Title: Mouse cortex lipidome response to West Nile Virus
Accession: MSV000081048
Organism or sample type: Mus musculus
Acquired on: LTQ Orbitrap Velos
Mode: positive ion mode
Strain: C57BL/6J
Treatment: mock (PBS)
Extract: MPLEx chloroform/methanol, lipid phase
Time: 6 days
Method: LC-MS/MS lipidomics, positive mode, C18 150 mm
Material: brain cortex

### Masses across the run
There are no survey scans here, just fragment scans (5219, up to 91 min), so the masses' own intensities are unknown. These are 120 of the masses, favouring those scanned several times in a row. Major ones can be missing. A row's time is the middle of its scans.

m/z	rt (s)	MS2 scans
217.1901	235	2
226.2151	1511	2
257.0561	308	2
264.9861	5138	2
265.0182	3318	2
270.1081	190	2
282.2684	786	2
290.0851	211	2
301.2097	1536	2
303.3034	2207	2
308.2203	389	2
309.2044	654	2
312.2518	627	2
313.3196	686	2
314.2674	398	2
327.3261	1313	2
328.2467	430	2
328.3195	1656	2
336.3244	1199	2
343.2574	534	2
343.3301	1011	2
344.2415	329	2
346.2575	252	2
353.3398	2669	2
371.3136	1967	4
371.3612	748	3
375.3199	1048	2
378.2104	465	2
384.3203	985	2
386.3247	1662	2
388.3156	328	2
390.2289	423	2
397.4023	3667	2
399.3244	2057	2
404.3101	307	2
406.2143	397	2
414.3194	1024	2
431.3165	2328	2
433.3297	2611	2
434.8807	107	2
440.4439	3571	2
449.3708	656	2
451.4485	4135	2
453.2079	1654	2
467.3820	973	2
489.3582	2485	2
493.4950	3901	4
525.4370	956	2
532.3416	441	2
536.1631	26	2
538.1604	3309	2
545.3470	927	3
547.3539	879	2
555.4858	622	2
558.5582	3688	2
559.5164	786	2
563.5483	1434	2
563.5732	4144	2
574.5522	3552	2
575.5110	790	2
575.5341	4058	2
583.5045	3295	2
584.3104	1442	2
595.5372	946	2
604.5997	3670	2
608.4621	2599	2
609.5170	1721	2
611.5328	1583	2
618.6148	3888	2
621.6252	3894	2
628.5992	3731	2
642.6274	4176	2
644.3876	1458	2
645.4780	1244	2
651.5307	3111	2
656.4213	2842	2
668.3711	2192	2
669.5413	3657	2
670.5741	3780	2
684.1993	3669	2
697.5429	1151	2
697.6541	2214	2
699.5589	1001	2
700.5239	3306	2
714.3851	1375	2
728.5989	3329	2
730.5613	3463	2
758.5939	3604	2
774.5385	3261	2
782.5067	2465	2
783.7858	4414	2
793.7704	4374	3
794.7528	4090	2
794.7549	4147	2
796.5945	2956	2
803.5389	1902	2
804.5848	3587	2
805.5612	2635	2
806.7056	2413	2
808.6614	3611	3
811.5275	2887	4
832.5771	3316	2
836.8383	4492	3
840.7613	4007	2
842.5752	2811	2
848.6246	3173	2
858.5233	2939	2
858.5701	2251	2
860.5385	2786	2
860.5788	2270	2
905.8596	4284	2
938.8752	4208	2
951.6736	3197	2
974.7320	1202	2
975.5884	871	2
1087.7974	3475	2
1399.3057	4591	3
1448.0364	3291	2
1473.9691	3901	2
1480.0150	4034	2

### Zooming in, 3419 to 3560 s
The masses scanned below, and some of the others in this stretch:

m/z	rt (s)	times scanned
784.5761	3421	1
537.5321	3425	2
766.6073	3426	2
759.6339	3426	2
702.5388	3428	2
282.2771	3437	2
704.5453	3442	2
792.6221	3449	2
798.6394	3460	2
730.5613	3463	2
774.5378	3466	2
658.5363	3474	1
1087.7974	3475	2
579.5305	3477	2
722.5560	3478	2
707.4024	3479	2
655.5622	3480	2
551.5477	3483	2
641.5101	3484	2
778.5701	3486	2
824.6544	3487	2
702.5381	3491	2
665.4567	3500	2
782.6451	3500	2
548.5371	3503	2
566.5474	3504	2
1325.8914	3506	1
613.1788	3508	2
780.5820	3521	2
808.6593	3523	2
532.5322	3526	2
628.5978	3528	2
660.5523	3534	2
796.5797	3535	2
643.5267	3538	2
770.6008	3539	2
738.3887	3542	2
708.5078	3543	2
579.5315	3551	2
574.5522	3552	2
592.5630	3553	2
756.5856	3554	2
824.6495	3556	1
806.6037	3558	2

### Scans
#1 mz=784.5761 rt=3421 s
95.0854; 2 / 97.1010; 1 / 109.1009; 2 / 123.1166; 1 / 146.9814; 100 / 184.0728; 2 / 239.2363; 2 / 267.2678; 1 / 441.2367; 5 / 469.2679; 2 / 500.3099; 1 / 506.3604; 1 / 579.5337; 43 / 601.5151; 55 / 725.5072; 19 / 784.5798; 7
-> Best ion formula, uncertain: C42H84NNaO8P+. Class: Glycerophospholipids.
Fragment ions:
- m/z 784.5798 precursor
- m/z 725.5072 C39H75NaO8P+
- m/z 579.5337 C37H71O4+
- m/z 441.2367 C21H39NaO6P+
- m/z 146.9814 C2H5NaO4P+

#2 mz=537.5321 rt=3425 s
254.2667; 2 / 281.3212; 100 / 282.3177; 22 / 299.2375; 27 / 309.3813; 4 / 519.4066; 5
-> Composition C34H69N2O2+; not identified further. A better scan would help confirm this.

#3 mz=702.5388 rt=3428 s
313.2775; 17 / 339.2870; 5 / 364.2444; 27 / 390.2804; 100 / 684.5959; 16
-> Composition C39H77NO7P+; not identified further. A better scan would help confirm this.

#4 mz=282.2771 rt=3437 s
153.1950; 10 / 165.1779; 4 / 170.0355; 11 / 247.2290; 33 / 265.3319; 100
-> Best ion formula, uncertain: C18H36NO+. Much of the strong signal is not assigned to this ion.

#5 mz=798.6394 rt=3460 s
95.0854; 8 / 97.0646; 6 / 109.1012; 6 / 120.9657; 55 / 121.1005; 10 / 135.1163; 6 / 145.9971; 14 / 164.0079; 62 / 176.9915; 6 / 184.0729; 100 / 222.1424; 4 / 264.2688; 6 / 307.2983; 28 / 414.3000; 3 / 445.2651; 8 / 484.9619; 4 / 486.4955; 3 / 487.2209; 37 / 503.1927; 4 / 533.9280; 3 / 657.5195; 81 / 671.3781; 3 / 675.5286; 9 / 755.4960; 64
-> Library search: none. Formula: undetermined. Fragments with one fitting formula: 135.1163 C10H15+, 121.1005 C9H13+, 109.1012 C8H13+, 97.0646 C6H9O+, 95.0854 C7H11+.

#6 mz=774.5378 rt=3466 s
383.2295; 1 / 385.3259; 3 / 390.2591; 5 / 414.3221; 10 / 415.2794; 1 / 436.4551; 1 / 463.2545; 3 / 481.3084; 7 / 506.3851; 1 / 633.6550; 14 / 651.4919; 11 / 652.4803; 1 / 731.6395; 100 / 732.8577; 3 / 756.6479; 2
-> Best ion formula, uncertain: C43H78NNaO7P+. A better scan would help confirm this. Much of the strong signal is not assigned to this ion.

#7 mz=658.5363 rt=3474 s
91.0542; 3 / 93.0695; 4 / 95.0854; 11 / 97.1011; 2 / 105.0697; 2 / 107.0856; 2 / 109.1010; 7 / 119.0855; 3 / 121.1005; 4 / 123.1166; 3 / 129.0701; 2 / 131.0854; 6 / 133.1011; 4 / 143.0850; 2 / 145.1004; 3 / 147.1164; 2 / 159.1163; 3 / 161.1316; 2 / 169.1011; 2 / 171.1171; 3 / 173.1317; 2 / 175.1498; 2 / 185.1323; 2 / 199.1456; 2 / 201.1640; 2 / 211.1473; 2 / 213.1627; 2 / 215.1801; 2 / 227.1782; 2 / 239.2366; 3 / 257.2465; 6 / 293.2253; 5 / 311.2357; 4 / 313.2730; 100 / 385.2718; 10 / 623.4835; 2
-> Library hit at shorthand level: DG 16:0_22:6 | C41H68O5 | [M+NH4]+. Chain lengths come from the fragments; sn-positions and double-bond positions are open. Belongs to diacylglycerol.
Fragment ions:
- m/z 385.2718 C25H37O3+
- m/z 313.2730 C19H37O3+
- m/z 311.2357 C22H31O+
- m/z 293.2253 C22H29+
- m/z 257.2465 C16H33O2+
- m/z 239.2366 C16H31O+
- m/z 227.1782 C17H23+
- m/z 213.1627 C16H21+
- m/z 211.1473 C16H19+
- m/z 201.1640 C15H21+
- m/z 185.1323 C14H17+
- m/z 173.1317 C13H17+
- m/z 171.1171 C13H15+
- m/z 169.1011 C13H13+
- m/z 161.1316 C12H17+
- m/z 159.1163 C12H15+
- m/z 147.1164 C11H15+
- m/z 145.1004 C11H13+
- m/z 143.0850 C11H11+
- m/z 133.1011 C10H13+
- m/z 131.0854 C10H11+
- m/z 129.0701 C10H9+
- m/z 123.1166 C9H15+
- m/z 121.1005 C9H13+
- m/z 119.0855 C9H11+
- m/z 109.1010 C8H13+
- m/z 107.0856 C8H11+
- m/z 105.0697 C8H9+
- m/z 97.1011 C7H13+
- m/z 95.0854 C7H11+
- m/z 93.0695 C7H9+
- m/z 91.0542 C7H7+

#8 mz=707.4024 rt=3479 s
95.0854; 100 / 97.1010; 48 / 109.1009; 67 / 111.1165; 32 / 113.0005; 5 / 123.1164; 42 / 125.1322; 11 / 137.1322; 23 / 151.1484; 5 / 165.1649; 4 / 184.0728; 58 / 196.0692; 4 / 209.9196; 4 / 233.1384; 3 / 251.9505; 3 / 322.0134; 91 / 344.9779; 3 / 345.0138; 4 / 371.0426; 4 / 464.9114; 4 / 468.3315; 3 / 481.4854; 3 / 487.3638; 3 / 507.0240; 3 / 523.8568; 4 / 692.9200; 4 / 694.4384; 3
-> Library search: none. Candidate ion formulas, none certain: C44H55N2O6+, score 0.14. Fragments with one fitting formula: 151.1484 C11H19+, 137.1322 C10H17+, 125.1322 C9H17+, 123.1164 C9H15+, 111.1165 C8H15+, 109.1009 C8H13+, 97.1010 C7H13+, 95.0854 C7H11+.

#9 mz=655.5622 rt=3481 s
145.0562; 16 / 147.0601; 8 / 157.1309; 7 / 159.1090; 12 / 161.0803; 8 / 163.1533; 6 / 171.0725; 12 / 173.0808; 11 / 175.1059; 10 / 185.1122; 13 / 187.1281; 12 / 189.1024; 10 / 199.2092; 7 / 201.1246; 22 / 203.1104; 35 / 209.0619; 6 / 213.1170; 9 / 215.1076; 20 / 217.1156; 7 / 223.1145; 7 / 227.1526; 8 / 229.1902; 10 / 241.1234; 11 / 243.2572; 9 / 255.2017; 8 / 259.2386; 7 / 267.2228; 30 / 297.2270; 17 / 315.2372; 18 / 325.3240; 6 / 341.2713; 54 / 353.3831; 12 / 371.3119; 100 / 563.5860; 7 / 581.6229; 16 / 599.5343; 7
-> Composition C43H75O4+; not identified further. A better scan would help confirm this.

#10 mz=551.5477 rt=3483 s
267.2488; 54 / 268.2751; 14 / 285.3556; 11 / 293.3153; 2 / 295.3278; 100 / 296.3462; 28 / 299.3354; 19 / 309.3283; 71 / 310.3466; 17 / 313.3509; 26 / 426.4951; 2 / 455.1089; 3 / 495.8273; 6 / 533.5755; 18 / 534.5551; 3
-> Composition C35H71N2O2+; not identified further. A better scan would help confirm this.

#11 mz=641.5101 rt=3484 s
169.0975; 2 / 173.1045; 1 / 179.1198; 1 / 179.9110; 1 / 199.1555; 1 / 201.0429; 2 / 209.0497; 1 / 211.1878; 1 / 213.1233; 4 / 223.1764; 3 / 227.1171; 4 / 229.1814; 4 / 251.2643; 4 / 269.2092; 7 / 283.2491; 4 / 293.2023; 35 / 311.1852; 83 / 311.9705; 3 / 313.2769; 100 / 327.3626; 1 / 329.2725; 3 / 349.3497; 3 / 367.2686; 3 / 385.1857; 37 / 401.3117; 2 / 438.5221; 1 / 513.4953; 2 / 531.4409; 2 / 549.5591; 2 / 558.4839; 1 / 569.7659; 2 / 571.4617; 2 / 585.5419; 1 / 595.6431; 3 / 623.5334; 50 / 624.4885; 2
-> Composition C41H69O5+; not identified further. A better scan would help confirm this. Much of the strong signal is not assigned to this ion.

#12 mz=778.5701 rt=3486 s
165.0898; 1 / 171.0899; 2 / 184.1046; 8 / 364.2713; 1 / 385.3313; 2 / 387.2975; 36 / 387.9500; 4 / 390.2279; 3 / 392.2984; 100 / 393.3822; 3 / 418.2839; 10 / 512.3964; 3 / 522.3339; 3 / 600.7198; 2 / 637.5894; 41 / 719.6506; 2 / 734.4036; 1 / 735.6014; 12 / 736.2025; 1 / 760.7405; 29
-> Best ion formula, uncertain: C45H81NO7P+.

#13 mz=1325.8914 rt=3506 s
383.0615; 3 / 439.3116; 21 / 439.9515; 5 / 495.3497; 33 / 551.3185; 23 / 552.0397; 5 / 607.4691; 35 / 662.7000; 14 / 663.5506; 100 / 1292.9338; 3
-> Composition C84H127O8P2+; not identified further. Another ion of the same compound would help confirm this. Much of the strong signal is not assigned to this ion.

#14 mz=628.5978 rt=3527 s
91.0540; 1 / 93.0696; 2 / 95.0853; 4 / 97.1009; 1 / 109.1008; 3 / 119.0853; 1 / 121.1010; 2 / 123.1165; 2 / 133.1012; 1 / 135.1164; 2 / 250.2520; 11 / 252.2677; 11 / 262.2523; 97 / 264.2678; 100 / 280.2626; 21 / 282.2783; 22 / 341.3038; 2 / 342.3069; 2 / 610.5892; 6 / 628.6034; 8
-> Level 3: Cer 42:3;O2 | C42H79NO3 | [M+H-H2O]+. Only the total of carbons and double bonds is known.
Fragment ions:
- m/z 628.6034 precursor
- m/z 610.5892 C42H76NO+
- m/z 282.2783 C18H36NO+
- m/z 280.2626 C18H34NO+
- m/z 264.2678 C18H34N+
- m/z 262.2523 C18H32N+
- m/z 252.2677 C17H34N+
- m/z 250.2520 C17H32N+

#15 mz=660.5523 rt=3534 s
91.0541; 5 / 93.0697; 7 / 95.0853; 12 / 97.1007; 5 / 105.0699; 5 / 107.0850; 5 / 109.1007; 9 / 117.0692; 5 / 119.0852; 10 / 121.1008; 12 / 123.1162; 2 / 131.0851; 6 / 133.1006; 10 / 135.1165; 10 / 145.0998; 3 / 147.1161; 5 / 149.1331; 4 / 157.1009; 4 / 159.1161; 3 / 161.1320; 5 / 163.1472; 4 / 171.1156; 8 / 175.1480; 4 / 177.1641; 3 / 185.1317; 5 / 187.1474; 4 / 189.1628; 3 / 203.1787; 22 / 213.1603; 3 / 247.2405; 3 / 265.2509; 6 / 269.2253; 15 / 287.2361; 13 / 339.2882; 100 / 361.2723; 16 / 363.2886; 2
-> Best ion formula, uncertain: C41H74NO5+.
Fragment ions:
- m/z 361.2723 C23H37O3+
- m/z 339.2882 C21H39O3+
- m/z 287.2361 C20H31O+
- m/z 269.2253 C20H29+
- m/z 265.2509 C18H33O+
- m/z 203.1787 C15H23+
- m/z 185.1317 C14H17+
- m/z 175.1480 C13H19+
- m/z 171.1156 C13H15+
- m/z 161.1320 C12H17+
- m/z 157.1009 C12H13+
- m/z 147.1161 C11H15+
- m/z 135.1165 C10H15+
- m/z 133.1006 C10H13+
- m/z 131.0851 C10H11+
- m/z 121.1008 C9H13+
- m/z 119.0852 C9H11+
- m/z 117.0692 C9H9+
- m/z 109.1007 C8H13+
- m/z 107.0850 C8H11+
- m/z 105.0699 C8H9+
- m/z 97.1007 C7H13+
- m/z 95.0853 C7H11+
- m/z 93.0697 C7H9+
- m/z 91.0541 C7H7+

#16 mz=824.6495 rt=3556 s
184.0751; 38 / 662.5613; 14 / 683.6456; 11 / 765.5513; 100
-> Best ion formula, uncertain: C48H91NO7P+.

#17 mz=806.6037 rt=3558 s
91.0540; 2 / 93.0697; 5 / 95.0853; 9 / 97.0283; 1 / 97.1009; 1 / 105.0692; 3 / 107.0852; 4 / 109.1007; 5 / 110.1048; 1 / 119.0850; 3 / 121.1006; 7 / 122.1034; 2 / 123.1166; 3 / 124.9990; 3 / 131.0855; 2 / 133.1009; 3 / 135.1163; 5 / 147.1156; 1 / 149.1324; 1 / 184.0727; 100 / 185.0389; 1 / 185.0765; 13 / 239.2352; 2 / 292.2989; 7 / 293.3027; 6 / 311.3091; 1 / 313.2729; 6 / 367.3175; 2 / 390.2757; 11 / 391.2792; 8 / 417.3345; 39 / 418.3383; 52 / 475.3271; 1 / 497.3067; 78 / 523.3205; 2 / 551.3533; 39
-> Formula only (level 4): ion C47H85NO7P+; adduct uncertain.
Fragment ions:
- m/z 417.3345 C27H45O3+
- m/z 390.2757 C20H41NO4P+
- m/z 313.2729 C19H37O3+
- m/z 292.2989 C20H38N+
- m/z 184.0727 C5H15NO4P+
- m/z 135.1163 C10H15+
- m/z 121.1006 C9H13+
- m/z 109.1007 C8H13+
- m/z 107.0852 C8H11+
- m/z 95.0853 C7H11+
- m/z 93.0697 C7H9+

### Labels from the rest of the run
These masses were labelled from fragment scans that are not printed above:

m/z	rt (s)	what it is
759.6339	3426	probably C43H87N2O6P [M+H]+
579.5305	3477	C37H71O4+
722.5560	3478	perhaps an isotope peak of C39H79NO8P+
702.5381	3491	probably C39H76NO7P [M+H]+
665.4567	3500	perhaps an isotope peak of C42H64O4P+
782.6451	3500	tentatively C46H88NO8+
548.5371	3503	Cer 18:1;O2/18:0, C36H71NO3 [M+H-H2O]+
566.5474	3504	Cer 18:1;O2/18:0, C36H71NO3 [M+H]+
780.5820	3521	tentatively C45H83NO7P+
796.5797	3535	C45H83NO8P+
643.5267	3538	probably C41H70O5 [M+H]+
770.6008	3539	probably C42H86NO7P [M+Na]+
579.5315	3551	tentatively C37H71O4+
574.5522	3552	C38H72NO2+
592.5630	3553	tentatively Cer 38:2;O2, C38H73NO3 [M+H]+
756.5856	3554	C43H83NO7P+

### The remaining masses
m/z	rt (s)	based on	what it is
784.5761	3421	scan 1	tentatively C42H84NNaO8P+
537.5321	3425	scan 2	probably C34H69N2O2+
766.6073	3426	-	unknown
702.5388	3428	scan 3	probably C39H77NO7P+
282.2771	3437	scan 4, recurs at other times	tentatively C18H36NO+ (the spectrum may be mixed) (perhaps background, or a peak's tail)
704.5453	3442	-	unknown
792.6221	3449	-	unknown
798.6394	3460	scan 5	unknown
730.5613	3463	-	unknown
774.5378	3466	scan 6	tentatively C43H78NNaO7P+ (the spectrum may be mixed)
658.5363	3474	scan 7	putatively DG 16:0_22:6, C41H68O5 [M+NH4]+
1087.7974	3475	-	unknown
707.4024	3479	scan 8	unknown
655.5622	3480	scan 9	probably C43H75O4+
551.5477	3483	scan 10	probably C35H71N2O2+
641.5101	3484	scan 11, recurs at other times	probably C41H69O5+ (the spectrum may be mixed) (perhaps background, or a peak's tail)
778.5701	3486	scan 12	tentatively C45H81NO7P+
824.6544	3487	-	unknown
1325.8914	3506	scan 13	probably C84H127O8P2+ (the spectrum may be mixed)
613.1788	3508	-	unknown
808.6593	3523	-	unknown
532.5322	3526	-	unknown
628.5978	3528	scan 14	Cer 42:3;O2, C42H79NO3 [M+H-H2O]+
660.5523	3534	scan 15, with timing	probably [M+NH4]+ of the molecule that gives 643.5267 (C41H70O5)
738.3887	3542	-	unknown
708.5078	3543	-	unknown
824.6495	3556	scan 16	tentatively C48H91NO7P+
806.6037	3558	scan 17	C47H85NO7P+

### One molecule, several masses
- At 3538 s, 2 masses probably come from one molecule, C41H70O5: 643.5267 [M+H]+ and 660.5523 [M+NH4]+.